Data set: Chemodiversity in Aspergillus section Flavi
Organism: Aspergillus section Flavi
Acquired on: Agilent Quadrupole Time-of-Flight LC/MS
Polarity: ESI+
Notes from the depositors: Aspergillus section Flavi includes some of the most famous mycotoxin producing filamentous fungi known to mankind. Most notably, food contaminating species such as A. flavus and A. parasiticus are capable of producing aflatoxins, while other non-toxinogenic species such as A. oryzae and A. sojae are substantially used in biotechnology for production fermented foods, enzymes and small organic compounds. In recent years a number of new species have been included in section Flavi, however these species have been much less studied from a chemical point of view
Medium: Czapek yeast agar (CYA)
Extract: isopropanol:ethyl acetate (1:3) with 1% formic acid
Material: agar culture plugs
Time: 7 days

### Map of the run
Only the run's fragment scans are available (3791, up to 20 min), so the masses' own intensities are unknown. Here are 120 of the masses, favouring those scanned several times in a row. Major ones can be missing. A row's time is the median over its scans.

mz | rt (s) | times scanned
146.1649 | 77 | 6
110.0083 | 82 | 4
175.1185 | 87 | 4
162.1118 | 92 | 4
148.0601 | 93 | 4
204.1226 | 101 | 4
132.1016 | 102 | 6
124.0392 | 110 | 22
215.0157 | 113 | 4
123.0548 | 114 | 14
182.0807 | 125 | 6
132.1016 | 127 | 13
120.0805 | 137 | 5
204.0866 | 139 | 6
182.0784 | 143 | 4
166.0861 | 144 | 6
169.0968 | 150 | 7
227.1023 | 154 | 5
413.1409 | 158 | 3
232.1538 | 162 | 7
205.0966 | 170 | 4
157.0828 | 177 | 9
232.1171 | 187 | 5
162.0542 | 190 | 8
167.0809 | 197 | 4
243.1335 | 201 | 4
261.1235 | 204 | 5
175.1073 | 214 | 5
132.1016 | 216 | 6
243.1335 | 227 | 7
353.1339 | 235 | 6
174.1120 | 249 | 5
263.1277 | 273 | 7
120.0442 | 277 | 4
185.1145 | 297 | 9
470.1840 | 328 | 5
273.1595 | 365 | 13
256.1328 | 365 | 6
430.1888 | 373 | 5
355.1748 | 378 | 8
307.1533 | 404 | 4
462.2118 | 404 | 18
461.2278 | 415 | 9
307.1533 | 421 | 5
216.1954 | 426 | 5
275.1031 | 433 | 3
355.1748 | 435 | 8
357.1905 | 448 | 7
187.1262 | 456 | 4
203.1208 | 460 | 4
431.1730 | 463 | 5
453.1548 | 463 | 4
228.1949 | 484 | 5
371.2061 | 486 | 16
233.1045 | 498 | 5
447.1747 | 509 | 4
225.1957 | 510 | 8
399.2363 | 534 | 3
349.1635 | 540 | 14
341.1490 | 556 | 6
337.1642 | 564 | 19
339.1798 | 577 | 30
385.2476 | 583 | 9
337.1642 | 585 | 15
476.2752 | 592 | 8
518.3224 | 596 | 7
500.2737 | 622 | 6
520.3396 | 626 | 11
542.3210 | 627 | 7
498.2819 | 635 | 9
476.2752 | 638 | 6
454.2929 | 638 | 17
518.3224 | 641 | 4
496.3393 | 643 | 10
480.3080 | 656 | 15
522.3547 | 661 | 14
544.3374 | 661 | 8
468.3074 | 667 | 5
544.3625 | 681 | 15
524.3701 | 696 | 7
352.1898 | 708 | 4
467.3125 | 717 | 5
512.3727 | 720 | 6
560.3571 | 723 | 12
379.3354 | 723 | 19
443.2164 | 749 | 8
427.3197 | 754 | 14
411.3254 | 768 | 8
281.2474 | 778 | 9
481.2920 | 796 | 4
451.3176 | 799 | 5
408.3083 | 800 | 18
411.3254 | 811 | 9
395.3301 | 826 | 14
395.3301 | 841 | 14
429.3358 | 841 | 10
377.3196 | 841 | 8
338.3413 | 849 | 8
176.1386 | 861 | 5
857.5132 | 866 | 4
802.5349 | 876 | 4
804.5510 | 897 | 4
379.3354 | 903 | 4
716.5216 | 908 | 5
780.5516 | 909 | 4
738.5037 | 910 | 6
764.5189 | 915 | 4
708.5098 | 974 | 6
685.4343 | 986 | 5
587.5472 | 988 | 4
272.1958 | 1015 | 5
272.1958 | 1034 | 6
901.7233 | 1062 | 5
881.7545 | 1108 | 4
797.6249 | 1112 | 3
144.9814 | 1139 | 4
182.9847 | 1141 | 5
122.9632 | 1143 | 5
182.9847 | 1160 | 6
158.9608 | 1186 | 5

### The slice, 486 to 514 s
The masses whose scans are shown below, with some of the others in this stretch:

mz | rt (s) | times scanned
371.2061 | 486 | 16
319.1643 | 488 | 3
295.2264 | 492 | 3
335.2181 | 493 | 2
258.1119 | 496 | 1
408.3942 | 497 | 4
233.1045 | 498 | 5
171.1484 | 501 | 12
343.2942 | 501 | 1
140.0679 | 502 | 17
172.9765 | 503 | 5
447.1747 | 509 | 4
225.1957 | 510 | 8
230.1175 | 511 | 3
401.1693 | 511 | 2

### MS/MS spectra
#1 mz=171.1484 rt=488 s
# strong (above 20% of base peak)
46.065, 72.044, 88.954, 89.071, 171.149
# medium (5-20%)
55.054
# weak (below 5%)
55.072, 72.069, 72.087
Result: Likely 3-Cyclohexyl-1,1-dimethylurea, CN(C)C(=O)NC1CCCCC1 (C9H18N2O, [M+H]+). Likely class: Organic carbonic acids and derivatives.
Peak formulas, by exact mass:
  171.149 C9H19N2O+ (precursor)
  89.071 C3H9N2O+ (C6H10 lost)
  72.044 C3H6NO+ (C6H13N lost)
  55.054 C4H7+
  46.065 C2H8N+
Ranked candidates for C9H18N2O [M+H]+:
  3-Cyclohexyl-1,1-dimethylurea, CN(C)C(=O)NC1CCCCC1 0.71
  not listed 0.29

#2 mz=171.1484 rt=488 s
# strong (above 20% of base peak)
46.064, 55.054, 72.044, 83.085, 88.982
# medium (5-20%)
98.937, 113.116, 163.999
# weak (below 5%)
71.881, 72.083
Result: Likely 3-Cyclohexyl-1,1-dimethylurea, CN(C)C(=O)NC1CCCCC1 (C9H18N2O, [M+H]+). Likely class: Organic carbonic acids and derivatives.
Peak formulas, by exact mass:
  83.085 C6H11+ from *C1CCCCC1
  72.044 C3H6NO+ (C6H13N lost)
  55.054 C4H7+
  46.064 C2H8N+
Ranked candidates for C9H18N2O [M+H]+:
  3-Cyclohexyl-1,1-dimethylurea, CN(C)C(=O)NC1CCCCC1 0.70
  not listed 0.30

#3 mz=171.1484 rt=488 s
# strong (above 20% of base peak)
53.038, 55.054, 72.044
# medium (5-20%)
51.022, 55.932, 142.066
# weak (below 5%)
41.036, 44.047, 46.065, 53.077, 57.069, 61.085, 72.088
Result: Ion C9H19N2O+, likely [M+H]+ of C9H18N2O; structure open.
Peak formulas, by exact mass:
  72.044 C3H6NO+ (C6H13N lost)
  55.054 C4H7+
  53.038 C4H5+
  51.022 C4H3+
  46.065 C2H8N+
Ranked candidates for C9H18N2O [M+H]+:
  3-Cyclohexyl-1,1-dimethylurea, CN(C)C(=O)NC1CCCCC1 0.49
  not listed 0.51

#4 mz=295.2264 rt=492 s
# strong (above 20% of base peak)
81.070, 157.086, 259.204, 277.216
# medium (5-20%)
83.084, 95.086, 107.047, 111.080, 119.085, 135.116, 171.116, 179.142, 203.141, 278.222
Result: The ion is C18H31O3+.
Peak formulas, by exact mass:
  277.216 C18H29O2+ (H2O lost)
  259.204 C18H27O+ (2 H2O lost)
  179.142 C12H19O+
  157.086 C8H13O3+
  135.116 C10H15+
  119.085 C9H11+
  111.080 C7H11O+
  95.086 C7H11+
  81.070 C6H9+

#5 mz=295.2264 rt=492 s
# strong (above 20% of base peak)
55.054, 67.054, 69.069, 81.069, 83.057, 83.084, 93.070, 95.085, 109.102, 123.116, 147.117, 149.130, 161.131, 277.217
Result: The ion is C18H31O3+.
Peak formulas, by exact mass:
  147.117 C11H15+
  123.116 C9H15+
  109.102 C8H13+
  95.085 C7H11+
  93.070 C7H9+
  81.069 C6H9+
  69.069 C5H9+
  67.054 C5H7+
  55.054 C4H7+

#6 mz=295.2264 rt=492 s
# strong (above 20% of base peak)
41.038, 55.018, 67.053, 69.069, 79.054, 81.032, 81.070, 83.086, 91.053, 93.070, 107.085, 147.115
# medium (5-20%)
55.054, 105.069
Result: The ion is C18H31O3+.
Peak formulas, by exact mass:
  147.115 C11H15+
  107.085 C8H11+
  93.070 C7H9+
  91.053 C7H7+
  81.070 C6H9+
  81.032 C5H5O+
  79.054 C6H7+
  69.069 C5H9+
  67.053 C5H7+
  55.054 C4H7+
  55.018 C3H3O+
  41.038 C3H5+

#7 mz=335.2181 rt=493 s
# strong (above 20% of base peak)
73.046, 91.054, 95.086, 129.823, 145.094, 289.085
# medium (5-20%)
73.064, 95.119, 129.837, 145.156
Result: Ion formula probably C18H32NaO4+. This scan alone may not settle the call. Much of the strong signal is not assigned to this ion.

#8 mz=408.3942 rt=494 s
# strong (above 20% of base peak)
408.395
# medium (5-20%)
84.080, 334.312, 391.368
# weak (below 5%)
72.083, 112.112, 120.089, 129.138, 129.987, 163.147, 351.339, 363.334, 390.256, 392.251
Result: Probably FA 18:2 amide of spermidine, C25H49N3O, as [M+H]+.
Peak formulas, by exact mass:
  408.395 C25H50N3O+ (precursor)
  391.368 C25H47N2O+ (NH3 lost)
  129.138 C7H17N2+
  112.112 C7H14N+
  84.080 C5H10N+

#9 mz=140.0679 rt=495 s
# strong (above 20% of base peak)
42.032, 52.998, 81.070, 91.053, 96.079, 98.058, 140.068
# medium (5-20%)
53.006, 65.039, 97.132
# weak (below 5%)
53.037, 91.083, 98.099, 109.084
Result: Ion formula probably C5H11NNaO2+. This scan alone may not settle the call.

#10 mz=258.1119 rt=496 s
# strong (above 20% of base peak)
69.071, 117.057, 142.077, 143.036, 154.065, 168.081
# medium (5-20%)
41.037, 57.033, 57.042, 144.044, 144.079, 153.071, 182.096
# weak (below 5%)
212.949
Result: Ion formula probably C15H16NO3+.
Peak formulas, by exact mass:
  182.096 C13H12N+ (C2H4O3 lost)
  168.081 C12H10N+ (C3H6O3 lost)
  154.065 C11H8N+
  144.079 C10H10N+
  144.044 C9H6NO+
  143.036 C9H5NO+•
  142.077 C11H10+•
  117.057 C8H7N+•
  69.071 C5H9+
  57.033 C3H5O+
Ranked candidates for C15H15NO3 [M+H]+:
  Ismine, CNc1ccccc1-c1cc2c(cc1CO)OCO2 0.08
  1-hydroxy-3-methoxy-1,2-dimethyl-9H-carbazol-4-one, COC1=C(C)C(C)(O)c2[nH]c3ccccc3c2C1=O 0.03
  not listed 0.89

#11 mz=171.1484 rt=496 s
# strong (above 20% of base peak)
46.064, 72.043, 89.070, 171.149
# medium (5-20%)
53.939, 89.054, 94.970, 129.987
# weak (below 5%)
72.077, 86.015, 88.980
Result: Ion C9H19N2O+, likely [M+H]+ of C9H18N2O; structure open. Likely class: Organic carbonic acids and derivatives. This scan alone may not settle the call.
Peak formulas, by exact mass:
  171.149 C9H19N2O+ (precursor)
  89.070 C3H9N2O+ (C6H10 lost)
  46.064 C2H8N+
Ranked candidates for C9H18N2O [M+H]+:
  3-Cyclohexyl-1,1-dimethylurea, CN(C)C(=O)NC1CCCCC1 0.35
  not listed 0.65

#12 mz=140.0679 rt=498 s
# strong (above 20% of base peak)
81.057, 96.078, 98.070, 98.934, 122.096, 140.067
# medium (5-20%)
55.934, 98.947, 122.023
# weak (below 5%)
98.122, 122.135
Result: Ion formula probably C5H11NNaO2+. This scan alone may not settle the call.

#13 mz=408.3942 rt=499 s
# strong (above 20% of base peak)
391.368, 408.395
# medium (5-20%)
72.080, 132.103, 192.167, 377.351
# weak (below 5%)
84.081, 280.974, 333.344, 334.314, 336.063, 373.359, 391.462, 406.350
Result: The ion is C25H50N3O+.
Peak formulas, by exact mass:
  408.395 C25H50N3O+ (precursor)
  391.368 C25H47N2O+ (NH3 lost)
  377.351 C24H45N2O+ (CH5N lost)
  72.080 C4H10N+

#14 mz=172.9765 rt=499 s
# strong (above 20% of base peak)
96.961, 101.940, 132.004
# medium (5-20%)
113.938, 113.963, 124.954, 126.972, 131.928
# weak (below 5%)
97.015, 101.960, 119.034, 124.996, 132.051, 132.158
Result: Likely inorganic or metal-containing ion.

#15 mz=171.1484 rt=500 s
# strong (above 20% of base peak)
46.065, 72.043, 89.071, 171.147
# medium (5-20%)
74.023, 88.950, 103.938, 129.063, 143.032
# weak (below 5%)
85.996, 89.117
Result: Tentatively 3-Cyclohexyl-1,1-dimethylurea, CN(C)C(=O)NC1CCCCC1 (C9H18N2O, [M+H]+).
Peak formulas, by exact mass:
  171.147 C9H19N2O+ (precursor)
  89.071 C3H9N2O+ (C6H10 lost)
  72.043 C3H6NO+ (C6H13N lost)
  46.065 C2H8N+
Ranked candidates for C9H18N2O [M+H]+:
  3-Cyclohexyl-1,1-dimethylurea, CN(C)C(=O)NC1CCCCC1 0.70
  not listed 0.30

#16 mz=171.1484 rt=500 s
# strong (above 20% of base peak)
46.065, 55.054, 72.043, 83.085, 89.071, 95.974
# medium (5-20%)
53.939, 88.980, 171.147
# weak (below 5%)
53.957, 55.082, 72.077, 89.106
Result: Likely 3-Cyclohexyl-1,1-dimethylurea, CN(C)C(=O)NC1CCCCC1 (C9H18N2O, [M+H]+).
Peak formulas, by exact mass:
  171.147 C9H19N2O+ (precursor)
  89.071 C3H9N2O+ (C6H10 lost)
  83.085 C6H11+ from *C1CCCCC1
  55.054 C4H7+
  46.065 C2H8N+
Ranked candidates for C9H18N2O [M+H]+:
  3-Cyclohexyl-1,1-dimethylurea, CN(C)C(=O)NC1CCCCC1 0.73
  not listed 0.27

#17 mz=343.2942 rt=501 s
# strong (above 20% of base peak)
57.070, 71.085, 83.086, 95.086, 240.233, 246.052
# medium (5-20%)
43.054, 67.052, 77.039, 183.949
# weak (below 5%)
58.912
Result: The ion is C19H39N2O3+. Likely class: Carboxylic acids and derivatives.
Peak formulas, by exact mass:
  95.086 C7H11+
  83.086 C6H11+
  77.039 C6H5+
  71.085 C5H11+
  57.070 C4H9+
  43.054 C3H7+

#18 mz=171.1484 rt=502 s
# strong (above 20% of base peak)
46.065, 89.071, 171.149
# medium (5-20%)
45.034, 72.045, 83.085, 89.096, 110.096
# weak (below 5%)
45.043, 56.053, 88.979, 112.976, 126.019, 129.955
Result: Likely 3-Cyclohexyl-1,1-dimethylurea, CN(C)C(=O)NC1CCCCC1 (C9H18N2O, [M+H]+). Likely class: Organic carbonic acids and derivatives.
Peak formulas, by exact mass:
  171.149 C9H19N2O+ (precursor)
  110.096 C7H12N+ (C2H7NO lost)
  89.096 C5H13O+ (C4H6N2 lost)
  89.071 C3H9N2O+ (C6H10 lost)
  83.085 C6H11+ from *C1CCCCC1
  72.045 C3H6NO+ (C6H13N lost)
  46.065 C2H8N+
  45.034 C2H5O+
Ranked candidates for C9H18N2O [M+H]+:
  3-Cyclohexyl-1,1-dimethylurea, CN(C)C(=O)NC1CCCCC1 0.70
  not listed 0.30

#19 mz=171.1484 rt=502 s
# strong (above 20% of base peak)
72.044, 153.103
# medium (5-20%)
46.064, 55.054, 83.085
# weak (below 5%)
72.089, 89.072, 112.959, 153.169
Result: Likely 3-Cyclohexyl-1,1-dimethylurea, CN(C)C(=O)NC1CCCCC1 (C9H18N2O, [M+H]+).
Peak formulas, by exact mass:
  83.085 C6H11+ from *C1CCCCC1
  72.044 C3H6NO+ (C6H13N lost)
  55.054 C4H7+
  46.064 C2H8N+
Ranked candidates for C9H18N2O [M+H]+:
  3-Cyclohexyl-1,1-dimethylurea, CN(C)C(=O)NC1CCCCC1 0.71
  not listed 0.29

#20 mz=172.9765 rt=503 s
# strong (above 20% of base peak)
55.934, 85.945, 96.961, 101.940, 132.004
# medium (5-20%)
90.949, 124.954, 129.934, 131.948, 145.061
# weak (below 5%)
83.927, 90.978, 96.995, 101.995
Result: Likely inorganic or metal-containing ion.

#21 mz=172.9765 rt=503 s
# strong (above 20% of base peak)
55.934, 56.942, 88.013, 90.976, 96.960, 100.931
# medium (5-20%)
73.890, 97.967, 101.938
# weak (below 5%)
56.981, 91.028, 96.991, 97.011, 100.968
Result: Likely inorganic or metal-containing ion.

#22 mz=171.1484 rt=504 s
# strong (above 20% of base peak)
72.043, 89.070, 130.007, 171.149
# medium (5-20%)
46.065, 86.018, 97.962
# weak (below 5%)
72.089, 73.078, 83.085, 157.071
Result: Tentatively 3-Cyclohexyl-1,1-dimethylurea, CN(C)C(=O)NC1CCCCC1 (C9H18N2O, [M+H]+).
Peak formulas, by exact mass:
  171.149 C9H19N2O+ (precursor)
  89.070 C3H9N2O+ (C6H10 lost)
  83.085 C6H11+ (C3H8N2O lost)
  72.043 C3H6NO+ (C6H13N lost)
  46.065 C2H8N+
Ranked candidates for C9H18N2O [M+H]+:
  3-Cyclohexyl-1,1-dimethylurea, CN(C)C(=O)NC1CCCCC1 0.70
  not listed 0.30

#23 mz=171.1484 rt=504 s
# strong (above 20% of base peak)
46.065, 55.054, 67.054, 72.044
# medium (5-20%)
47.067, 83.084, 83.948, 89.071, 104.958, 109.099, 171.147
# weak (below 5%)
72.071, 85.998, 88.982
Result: Likely 3-Cyclohexyl-1,1-dimethylurea, CN(C)C(=O)NC1CCCCC1 (C9H18N2O, [M+H]+). Likely class: Organic carbonic acids and derivatives.
Peak formulas, by exact mass:
  171.147 C9H19N2O+ (precursor)
  89.071 C3H9N2O+ (C6H10 lost)
  72.044 C3H6NO+ (C6H13N lost)
  67.054 C5H7+
  55.054 C4H7+
  46.065 C2H8N+
Ranked candidates for C9H18N2O [M+H]+:
  3-Cyclohexyl-1,1-dimethylurea, CN(C)C(=O)NC1CCCCC1 0.71
  not listed 0.29

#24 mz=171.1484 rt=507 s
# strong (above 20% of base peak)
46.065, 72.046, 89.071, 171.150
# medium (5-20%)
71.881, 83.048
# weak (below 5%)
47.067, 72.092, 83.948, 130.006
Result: Likely 3-Cyclohexyl-1,1-dimethylurea, CN(C)C(=O)NC1CCCCC1 (C9H18N2O, [M+H]+). Likely class: Organic carbonic acids and derivatives.
Peak formulas, by exact mass:
  171.150 C9H19N2O+ (precursor)
  89.071 C3H9N2O+ (C6H10 lost)
  83.048 C5H7O+ (C4H12N2 lost)
  46.065 C2H8N+
Ranked candidates for C9H18N2O [M+H]+:
  3-Cyclohexyl-1,1-dimethylurea, CN(C)C(=O)NC1CCCCC1 0.70
  not listed 0.30

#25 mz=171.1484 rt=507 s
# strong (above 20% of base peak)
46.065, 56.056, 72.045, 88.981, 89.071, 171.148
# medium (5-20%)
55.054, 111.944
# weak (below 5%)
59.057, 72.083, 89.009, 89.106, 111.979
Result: Ion C9H19N2O+, likely [M+H]+ of C9H18N2O; structure open. This scan alone may not settle the call.
Peak formulas, by exact mass:
  171.148 C9H19N2O+ (precursor)
  89.071 C3H9N2O+ (C6H10 lost)
  72.045 C3H6NO+ (C6H13N lost)
  55.054 C4H7+
  46.065 C2H8N+
Ranked candidates for C9H18N2O [M+H]+:
  3-Cyclohexyl-1,1-dimethylurea, CN(C)C(=O)NC1CCCCC1 0.29
  not listed 0.71

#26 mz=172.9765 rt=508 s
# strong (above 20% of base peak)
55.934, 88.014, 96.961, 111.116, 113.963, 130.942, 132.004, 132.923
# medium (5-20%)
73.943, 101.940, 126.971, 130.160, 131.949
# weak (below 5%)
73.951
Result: Likely inorganic or metal-containing ion.

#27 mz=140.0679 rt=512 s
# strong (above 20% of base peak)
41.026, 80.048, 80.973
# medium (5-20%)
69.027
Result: Ion formula probably C5H11NNaO2+. This scan alone may not settle the call.

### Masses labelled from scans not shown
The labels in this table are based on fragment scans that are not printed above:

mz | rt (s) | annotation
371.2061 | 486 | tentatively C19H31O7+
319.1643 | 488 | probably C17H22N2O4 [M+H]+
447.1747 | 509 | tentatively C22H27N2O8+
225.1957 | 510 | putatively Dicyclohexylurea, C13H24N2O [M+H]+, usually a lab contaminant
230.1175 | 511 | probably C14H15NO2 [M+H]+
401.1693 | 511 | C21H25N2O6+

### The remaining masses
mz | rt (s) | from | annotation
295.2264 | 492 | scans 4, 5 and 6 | C18H31O3+
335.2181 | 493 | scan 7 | tentatively C18H32NaO4+ (the spectrum may be mixed)
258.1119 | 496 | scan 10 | tentatively C15H16NO3+
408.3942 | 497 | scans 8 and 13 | likely FA 18:2 amide of spermidine, C25H49N3O [M+H]+
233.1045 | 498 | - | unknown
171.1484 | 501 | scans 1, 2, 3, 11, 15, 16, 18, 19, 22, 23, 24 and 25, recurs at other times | likely 3-Cyclohexyl-1,1-dimethylurea, C9H18N2O [M+H]+ (perhaps background, or a peak's tail)
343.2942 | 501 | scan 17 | C19H39N2O3+
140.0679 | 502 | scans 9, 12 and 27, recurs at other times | tentatively C5H11NNaO2+ (perhaps background, or a peak's tail)
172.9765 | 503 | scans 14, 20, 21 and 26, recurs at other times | probably an inorganic or metal-containing ion (perhaps background, or a peak's tail)